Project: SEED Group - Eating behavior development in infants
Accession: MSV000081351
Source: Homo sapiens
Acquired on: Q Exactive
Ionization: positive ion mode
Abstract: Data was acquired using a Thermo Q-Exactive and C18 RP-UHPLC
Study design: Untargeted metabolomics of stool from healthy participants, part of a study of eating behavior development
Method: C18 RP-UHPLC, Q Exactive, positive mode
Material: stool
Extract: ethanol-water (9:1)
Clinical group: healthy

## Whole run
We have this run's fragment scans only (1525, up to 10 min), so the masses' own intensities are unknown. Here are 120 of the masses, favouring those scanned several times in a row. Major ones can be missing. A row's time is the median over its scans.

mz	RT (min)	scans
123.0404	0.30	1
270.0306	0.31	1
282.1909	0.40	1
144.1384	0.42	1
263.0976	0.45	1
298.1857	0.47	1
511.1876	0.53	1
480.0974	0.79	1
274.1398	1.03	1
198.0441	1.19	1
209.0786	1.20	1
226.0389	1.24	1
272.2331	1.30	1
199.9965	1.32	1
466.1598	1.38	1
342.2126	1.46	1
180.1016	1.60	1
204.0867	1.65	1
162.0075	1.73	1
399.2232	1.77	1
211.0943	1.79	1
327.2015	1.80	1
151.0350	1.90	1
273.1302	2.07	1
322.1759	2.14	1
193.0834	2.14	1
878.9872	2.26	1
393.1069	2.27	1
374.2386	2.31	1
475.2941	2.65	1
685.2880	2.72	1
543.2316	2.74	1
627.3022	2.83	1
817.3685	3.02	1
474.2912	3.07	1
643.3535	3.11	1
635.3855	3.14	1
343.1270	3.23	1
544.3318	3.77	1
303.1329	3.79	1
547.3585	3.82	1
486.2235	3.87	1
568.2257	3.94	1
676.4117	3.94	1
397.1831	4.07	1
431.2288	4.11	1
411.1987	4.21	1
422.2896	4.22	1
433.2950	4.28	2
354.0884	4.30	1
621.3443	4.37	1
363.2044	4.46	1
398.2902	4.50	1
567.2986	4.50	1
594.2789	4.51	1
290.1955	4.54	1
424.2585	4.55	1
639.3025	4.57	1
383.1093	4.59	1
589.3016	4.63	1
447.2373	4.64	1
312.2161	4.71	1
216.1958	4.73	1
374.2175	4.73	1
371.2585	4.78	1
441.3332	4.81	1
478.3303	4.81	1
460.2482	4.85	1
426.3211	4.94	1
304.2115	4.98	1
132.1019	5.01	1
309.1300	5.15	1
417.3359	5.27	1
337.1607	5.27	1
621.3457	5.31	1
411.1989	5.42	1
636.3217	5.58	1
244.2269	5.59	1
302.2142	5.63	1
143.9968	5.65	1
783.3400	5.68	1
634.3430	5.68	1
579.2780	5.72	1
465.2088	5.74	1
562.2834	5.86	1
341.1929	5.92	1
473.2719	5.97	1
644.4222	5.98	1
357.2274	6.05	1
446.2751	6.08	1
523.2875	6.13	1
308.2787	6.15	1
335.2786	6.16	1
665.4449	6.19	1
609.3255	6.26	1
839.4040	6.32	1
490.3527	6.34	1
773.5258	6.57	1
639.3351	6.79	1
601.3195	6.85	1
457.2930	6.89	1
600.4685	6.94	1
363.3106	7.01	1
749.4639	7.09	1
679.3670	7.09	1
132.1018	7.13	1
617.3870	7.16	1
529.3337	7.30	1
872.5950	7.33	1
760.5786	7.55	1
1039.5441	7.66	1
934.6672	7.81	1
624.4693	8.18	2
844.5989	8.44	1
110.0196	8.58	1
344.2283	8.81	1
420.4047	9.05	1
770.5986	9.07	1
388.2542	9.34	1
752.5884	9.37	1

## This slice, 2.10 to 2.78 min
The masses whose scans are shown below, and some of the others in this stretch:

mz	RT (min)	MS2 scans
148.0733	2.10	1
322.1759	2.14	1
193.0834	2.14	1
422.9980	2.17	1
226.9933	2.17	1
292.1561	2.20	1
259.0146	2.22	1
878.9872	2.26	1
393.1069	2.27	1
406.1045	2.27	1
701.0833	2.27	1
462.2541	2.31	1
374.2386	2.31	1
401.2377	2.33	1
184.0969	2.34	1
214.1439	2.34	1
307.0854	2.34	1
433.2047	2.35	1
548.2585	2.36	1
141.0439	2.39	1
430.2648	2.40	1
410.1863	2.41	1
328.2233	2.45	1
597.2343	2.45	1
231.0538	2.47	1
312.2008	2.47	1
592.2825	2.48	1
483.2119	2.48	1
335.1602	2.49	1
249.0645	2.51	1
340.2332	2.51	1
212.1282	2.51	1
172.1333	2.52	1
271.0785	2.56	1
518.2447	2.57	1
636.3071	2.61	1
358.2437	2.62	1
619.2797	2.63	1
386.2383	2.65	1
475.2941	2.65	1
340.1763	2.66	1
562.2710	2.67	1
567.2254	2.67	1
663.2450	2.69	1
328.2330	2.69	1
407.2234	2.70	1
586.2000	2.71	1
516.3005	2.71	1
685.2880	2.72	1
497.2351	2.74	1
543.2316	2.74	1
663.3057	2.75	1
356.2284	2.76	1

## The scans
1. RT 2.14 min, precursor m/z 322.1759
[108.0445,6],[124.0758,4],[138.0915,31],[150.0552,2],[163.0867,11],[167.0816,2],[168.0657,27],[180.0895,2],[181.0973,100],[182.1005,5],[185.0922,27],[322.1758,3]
Best ion formula, uncertain: C16H24N3O4+. This ion alone may not settle the call. Confidence 0.78.
Peaks:
- 108.0445 = C6H6NO+
- 124.0758 = C7H10NO+
- 138.0915 = C8H12NO+
- 163.0867 = C9H11N2O+
- 168.0657 = C8H10NO3+
- 181.0973 = C9H13N2O2+
- 185.0922 = C8H13N2O3+
- 322.1758 = precursor

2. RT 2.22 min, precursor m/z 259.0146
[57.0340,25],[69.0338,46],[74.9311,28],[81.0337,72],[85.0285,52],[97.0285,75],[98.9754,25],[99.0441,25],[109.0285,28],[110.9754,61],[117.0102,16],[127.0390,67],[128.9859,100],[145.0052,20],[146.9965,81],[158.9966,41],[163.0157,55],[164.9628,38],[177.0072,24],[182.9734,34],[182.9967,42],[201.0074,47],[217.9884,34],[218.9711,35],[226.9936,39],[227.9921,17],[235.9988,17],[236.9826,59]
By mass alone: 57.0340 C3H5O+.

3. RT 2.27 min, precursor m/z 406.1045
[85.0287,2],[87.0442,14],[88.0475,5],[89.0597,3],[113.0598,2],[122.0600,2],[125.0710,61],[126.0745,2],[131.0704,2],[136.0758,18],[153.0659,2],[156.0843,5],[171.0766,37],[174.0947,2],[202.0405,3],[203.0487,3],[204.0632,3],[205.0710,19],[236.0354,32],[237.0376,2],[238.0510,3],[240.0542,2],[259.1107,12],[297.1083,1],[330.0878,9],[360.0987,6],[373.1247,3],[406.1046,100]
Ranked ion formulas (unconfirmed): C16H19F3N3O4S+, score 0.75; C21H16N3O6+, score 0.13; C16H21N3NaO6S+, score 0.12. Top candidate: [M+H]+ of C16H18F3N3O4S. Under C16H19F3N3O4S+: peaks explained: 360.0987 C15H17F3N3O2S+, 330.0878 C14H15F3N3OS+, 259.1107 C11H19N2O3S+, 204.0632 C9H9F3NO+, 156.0843 C8H14NS+, 136.0758 C8H10NO+, 125.0710 C6H9N2O+, 87.0442 C4H7O2+. Mass differences fit CH2O2 to 360.0987.

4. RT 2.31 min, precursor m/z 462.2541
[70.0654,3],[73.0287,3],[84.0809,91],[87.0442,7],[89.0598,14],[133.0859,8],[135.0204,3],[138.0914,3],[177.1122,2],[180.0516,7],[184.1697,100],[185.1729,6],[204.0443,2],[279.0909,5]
By mass alone: 89.0598 C4H9O2+, 87.0442 C4H7O2+, 84.0809 C5H10N+. Often a marker: 84.0809 (lysine or pipecolate immonium); isomers are possible.

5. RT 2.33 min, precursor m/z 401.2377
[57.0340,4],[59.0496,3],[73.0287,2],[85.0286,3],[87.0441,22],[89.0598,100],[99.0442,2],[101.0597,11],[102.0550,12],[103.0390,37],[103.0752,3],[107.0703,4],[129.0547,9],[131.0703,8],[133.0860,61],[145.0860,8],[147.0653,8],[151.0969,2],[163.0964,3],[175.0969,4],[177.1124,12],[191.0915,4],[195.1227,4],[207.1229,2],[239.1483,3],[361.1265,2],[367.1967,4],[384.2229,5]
Ion C17H37O10+, likely [M+H]+ of C17H36O10; structure open. Confidence 0.95.
Peaks:
- 57.0340 = C3H5O+
- 87.0441 = C4H7O2+
- 89.0598 = C4H9O2+
- 101.0597 = C5H9O2+
- 103.0390 = C4H7O3+
- 129.0547 = C6H9O3+
- 131.0703 = C6H11O3+
- 145.0860 = C7H13O3+
- 147.0653 = C6H11O4+
- 177.1124 = C8H17O4+

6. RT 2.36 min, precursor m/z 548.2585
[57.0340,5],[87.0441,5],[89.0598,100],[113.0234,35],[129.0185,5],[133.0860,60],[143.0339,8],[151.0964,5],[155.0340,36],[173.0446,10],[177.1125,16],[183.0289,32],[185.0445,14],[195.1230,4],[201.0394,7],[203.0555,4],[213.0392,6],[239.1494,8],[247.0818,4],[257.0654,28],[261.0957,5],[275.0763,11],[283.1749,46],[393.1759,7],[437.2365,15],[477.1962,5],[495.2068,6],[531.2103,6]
By mass alone: 129.0185 C5H5O4+, 113.0234 C5H5O3+, 89.0598 C4H9O2+, 87.0441 C4H7O2+, 57.0340 C3H5O+. Often a marker: 89.0598 (polyethylene glycol unit); isomers are possible.

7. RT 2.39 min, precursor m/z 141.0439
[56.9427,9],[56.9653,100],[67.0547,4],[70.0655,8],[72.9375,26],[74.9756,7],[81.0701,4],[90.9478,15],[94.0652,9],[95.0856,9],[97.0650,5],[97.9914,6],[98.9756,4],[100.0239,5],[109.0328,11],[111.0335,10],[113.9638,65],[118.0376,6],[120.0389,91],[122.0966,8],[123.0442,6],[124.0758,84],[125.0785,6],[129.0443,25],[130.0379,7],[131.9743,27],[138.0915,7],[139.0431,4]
Unknown.

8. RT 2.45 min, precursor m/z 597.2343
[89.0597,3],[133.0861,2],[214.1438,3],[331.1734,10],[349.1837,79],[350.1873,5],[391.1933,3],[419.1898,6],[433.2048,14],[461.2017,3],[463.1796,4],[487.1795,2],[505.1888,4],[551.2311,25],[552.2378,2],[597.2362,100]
Ranked ion formulas (unconfirmed): C27H42NaO11S+, score 0.16; C33H33N4O7+, score 0.14.

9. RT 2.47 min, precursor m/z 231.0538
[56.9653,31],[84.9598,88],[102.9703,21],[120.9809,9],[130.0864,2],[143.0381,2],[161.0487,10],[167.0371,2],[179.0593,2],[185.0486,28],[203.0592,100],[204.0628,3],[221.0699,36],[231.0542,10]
Probably not a sample metabolite as such: calcium adduct ion, CaC9H14NO2Na+. Confidence 0.64.

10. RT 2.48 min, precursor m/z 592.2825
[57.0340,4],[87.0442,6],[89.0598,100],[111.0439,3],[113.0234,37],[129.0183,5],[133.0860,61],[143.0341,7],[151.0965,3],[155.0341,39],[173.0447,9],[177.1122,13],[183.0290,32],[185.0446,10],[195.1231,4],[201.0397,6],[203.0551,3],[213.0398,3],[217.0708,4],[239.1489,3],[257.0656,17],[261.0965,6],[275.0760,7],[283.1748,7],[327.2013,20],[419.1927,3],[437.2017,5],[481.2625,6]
Best ion formula, uncertain: C23H46NO16+. A better scan would help confirm this. Confidence 0.57.
Peaks:
- 57.0340 = C3H5O+
- 87.0442 = C4H7O2+
- 89.0598 = C4H9O2+
- 113.0234 = C5H5O3+
- 129.0183 = C5H5O4+
- 143.0341 = C6H7O4+
- 155.0341 = C7H7O4+
- 173.0447 = C7H9O5+
- 177.1122 = C8H17O4+
- 183.0290 = C8H7O5+
- 185.0446 = C8H9O5+
- 195.1231 = C8H19O5+
- 201.0397 = C8H9O6+
- 217.0708 = C9H13O6+
- 257.0656 = C11H13O7+
- 261.0965 = C11H17O7+
- 275.0760 = C11H15O8+
- 283.1748 = C12H27O7+
- 327.2013 = C14H31O8+
- 481.2625 = C22H41O11+

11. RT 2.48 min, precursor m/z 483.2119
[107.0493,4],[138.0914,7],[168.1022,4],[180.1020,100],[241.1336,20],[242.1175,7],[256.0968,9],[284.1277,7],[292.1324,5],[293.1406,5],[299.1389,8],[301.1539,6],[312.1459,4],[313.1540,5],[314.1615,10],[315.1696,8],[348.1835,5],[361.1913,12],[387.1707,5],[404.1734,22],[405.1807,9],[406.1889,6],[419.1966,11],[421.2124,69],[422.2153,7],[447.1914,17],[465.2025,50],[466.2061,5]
Ion C26H31N2O7+, likely [M+H]+ of C26H30N2O7; structure open. Confidence 0.91.
Peaks:
- 138.0914 = C8H12NO+
- 168.1022 = C9H14NO2+
- 180.1020 = C10H14NO2+
- 241.1336 = C15H17N2O+
- 242.1175 = C15H16NO2+
- 256.0968 = C15H14NO3+
- 284.1277 = C17H18NO3+
- 292.1324 = C19H18NO2+
- 299.1389 = C17H19N2O3+
- 301.1539 = C17H21N2O3+
- 313.1540 = C18H21N2O3+
- 315.1696 = C18H23N2O3+
- 361.1913 = C23H25N2O2+
- 387.1707 = C24H23N2O3+
- 404.1734 = C24H24N2O4+•
- 405.1807 = C24H25N2O4+
- 419.1966 = C25H27N2O4+
- 421.2124 = C25H29N2O4+
- 447.1914 = C26H27N2O5+
- 465.2025 = C26H29N2O6+

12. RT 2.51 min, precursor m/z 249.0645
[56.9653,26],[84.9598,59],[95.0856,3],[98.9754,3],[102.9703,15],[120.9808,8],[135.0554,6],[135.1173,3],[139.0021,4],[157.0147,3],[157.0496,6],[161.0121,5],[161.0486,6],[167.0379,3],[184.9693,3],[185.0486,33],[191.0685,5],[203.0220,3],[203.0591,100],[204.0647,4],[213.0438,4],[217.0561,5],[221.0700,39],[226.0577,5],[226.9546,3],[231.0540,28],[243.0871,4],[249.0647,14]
Mass differences fit H2O to 231.0540, CO to 221.0700, CH2O2 to 203.0591, CH2O2 + H2O to 185.0486.

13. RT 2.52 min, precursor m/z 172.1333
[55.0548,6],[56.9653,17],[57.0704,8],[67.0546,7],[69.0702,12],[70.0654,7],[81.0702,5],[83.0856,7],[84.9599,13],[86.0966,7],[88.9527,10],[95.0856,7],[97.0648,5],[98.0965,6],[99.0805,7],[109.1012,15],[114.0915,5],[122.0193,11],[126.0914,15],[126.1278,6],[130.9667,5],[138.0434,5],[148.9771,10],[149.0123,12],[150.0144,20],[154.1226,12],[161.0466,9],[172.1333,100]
Composition C9H18NO2+; not identified further. Confidence 0.91.
Peaks:
- 55.0548 = C4H7+
- 57.0704 = C4H9+
- 67.0546 = C5H7+
- 69.0702 = C5H9+
- 70.0654 = C4H8N+
- 81.0702 = C6H9+
- 83.0856 = C6H11+
- 86.0966 = C5H12N+
- 95.0856 = C7H11+
- 97.0648 = C6H9O+
- 98.0965 = C6H12N+
- 99.0805 = C6H11O+
- 109.1012 = C8H13+
- 114.0915 = C6H12NO+
- 126.0914 = C7H12NO+
- 126.1278 = C8H16N+
- 154.1226 = C9H16NO+
- 172.1333 = precursor

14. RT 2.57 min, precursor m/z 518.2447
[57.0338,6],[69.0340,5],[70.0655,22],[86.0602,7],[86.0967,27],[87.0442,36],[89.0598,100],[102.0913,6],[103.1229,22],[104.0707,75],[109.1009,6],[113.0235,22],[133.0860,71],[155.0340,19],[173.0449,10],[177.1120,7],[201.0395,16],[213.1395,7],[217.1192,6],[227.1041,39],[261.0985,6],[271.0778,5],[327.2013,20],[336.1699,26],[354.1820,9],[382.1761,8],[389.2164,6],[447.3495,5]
By mass alone: 155.0340 C7H7O4+, 113.0235 C5H5O3+, 109.1009 C8H13+, 104.0707 C4H10NO2+, 103.1229 C5H15N2+, 102.0913 C5H12NO+, 89.0598 C4H9O2+, 87.0442 C4H7O2+, 86.0967 C5H12N+, 86.0602 C4H8NO+, 70.0655 C4H8N+, 69.0340 C4H5O+, 57.0338 C3H5O+. Often a marker: 89.0598 (polyethylene glycol unit), 86.0967 (leucine or isoleucine immonium), 70.0655 (proline immonium); isomers are possible.

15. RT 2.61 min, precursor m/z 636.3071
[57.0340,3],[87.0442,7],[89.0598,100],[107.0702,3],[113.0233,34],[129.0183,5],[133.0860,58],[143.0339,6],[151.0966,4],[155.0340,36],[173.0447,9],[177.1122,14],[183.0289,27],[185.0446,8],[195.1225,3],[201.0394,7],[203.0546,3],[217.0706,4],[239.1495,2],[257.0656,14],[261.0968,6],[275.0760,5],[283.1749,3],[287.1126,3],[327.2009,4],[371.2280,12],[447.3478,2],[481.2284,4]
By mass alone: 113.0233 C5H5O3+, 89.0598 C4H9O2+, 87.0442 C4H7O2+. Often a marker: 89.0598 (polyethylene glycol unit); isomers are possible.

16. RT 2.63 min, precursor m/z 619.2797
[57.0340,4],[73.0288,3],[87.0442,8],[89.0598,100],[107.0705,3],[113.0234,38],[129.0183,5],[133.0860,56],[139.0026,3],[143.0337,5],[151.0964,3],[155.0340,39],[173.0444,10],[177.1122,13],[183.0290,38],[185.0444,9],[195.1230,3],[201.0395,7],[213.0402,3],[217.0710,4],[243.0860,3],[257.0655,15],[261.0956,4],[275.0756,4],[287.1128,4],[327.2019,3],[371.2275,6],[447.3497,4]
By mass alone: 113.0234 C5H5O3+, 89.0598 C4H9O2+, 87.0442 C4H7O2+. Often a marker: 89.0598 (polyethylene glycol unit); isomers are possible.

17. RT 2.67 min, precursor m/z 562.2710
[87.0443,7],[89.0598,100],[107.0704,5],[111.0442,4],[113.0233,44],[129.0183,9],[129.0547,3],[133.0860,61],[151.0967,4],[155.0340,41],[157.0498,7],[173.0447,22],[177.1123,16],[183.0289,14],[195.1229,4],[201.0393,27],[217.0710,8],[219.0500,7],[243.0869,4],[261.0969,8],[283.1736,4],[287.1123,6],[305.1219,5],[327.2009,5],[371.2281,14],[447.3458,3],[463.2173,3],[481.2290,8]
Ion C23H40N5O11+, likely [M+H]+ of C23H39N5O11; structure open. A better scan would help confirm this. Confidence 0.73.
Peaks:
- 87.0443 = C4H7O2+
- 89.0598 = C4H9O2+
- 107.0704 = C4H11O3+
- 113.0233 = C5H5O3+
- 129.0183 = C5H5O4+
- 155.0340 = C7H7O4+
- 157.0498 = C7H9O4+
- 173.0447 = C7H9O5+
- 177.1123 = C8H17O4+
- 183.0289 = C8H7O5+
- 195.1229 = C8H19O5+
- 201.0393 = C8H9O6+
- 217.0710 = C9H13O6+
- 219.0500 = C8H11O7+
- 261.0969 = C11H17O7+
- 287.1123 = C13H19O7+
- 327.2009 = C14H31O8+
- 481.2290 = C22H33N4O8+

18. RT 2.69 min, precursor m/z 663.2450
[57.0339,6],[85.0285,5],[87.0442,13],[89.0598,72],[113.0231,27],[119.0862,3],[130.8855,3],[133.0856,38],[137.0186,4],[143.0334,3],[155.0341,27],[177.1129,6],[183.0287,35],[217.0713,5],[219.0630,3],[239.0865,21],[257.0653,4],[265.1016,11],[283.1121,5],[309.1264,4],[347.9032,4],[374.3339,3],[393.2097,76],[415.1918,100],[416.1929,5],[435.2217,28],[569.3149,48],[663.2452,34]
By mass alone: 155.0341 C7H7O4+, 113.0231 C5H5O3+, 89.0598 C4H9O2+, 87.0442 C4H7O2+, 85.0285 C4H5O2+, 57.0339 C3H5O+. Often a marker: 89.0598 (polyethylene glycol unit); isomers are possible.

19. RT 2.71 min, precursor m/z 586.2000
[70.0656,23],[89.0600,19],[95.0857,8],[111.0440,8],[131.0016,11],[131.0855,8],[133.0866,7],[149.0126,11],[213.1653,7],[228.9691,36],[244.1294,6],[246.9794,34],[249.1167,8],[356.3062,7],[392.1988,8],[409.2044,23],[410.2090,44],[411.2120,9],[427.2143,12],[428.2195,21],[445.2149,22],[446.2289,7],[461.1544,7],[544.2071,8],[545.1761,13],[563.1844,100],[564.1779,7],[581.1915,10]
By mass alone: 131.0855 C10H11+, 111.0440 C6H7O2+, 95.0857 C7H11+, 89.0600 C4H9O2+, 70.0656 C4H8N+. Often a marker: 89.0600 (polyethylene glycol unit), 70.0656 (proline immonium); isomers are possible.

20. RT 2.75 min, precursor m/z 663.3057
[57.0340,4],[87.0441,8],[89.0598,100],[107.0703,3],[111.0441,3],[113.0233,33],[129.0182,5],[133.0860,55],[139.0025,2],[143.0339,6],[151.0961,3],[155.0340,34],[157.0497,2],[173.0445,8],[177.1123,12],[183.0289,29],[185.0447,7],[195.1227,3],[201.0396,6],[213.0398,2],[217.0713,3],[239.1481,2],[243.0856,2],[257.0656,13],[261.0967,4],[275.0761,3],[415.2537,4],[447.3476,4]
By mass alone: 113.0233 C5H5O3+, 89.0598 C4H9O2+, 87.0441 C4H7O2+. Often a marker: 89.0598 (polyethylene glycol unit); isomers are possible.

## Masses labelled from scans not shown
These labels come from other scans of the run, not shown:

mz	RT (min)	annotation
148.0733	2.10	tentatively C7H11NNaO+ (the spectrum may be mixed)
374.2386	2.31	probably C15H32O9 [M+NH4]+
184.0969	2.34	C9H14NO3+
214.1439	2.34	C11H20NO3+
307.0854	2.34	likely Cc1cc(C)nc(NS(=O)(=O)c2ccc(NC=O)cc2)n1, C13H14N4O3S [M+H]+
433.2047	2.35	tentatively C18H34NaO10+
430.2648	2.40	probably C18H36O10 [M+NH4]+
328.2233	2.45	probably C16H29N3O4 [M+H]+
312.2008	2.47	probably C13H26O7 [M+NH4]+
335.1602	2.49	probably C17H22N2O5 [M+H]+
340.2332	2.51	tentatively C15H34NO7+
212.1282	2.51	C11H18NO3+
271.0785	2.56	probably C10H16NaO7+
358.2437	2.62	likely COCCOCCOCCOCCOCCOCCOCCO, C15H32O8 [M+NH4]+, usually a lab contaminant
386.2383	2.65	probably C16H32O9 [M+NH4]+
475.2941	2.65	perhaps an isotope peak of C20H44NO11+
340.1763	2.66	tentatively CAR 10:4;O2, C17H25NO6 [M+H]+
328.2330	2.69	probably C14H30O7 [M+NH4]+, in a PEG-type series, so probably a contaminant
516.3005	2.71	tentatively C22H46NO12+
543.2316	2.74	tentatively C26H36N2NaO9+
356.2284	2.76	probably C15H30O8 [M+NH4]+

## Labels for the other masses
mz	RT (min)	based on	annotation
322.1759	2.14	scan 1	tentatively C16H24N3O4+
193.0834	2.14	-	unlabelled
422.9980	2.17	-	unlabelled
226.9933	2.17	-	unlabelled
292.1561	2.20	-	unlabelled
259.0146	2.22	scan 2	unlabelled
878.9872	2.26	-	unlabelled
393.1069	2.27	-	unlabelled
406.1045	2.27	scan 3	unlabelled
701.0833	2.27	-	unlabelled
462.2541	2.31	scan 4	unlabelled
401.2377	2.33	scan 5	probably C17H36O10 [M+H]+
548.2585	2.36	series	probably an ethoxylated polymer, one of a series 44.026 Da apart in neutral mass
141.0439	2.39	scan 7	unlabelled
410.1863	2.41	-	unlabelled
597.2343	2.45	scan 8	unlabelled
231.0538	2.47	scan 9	probably a calcium adduct ion
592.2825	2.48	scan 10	tentatively C23H46NO16+, in a PEG-type series, so probably a contaminant
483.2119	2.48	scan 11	probably C26H30N2O7 [M+H]+
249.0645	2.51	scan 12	unlabelled
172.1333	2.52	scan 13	C9H18NO2+
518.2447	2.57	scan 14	unlabelled
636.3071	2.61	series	probably an ethoxylated polymer, one of a series 44.026 Da apart in neutral mass
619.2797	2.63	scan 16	unlabelled
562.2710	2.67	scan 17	probably C23H39N5O11 [M+H]+
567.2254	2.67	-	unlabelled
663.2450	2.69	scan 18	unlabelled
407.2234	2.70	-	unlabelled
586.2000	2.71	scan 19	unlabelled
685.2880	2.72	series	probably an ethoxylated polymer, one of a series 44.026 Da apart in neutral mass
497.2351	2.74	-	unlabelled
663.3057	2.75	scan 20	unlabelled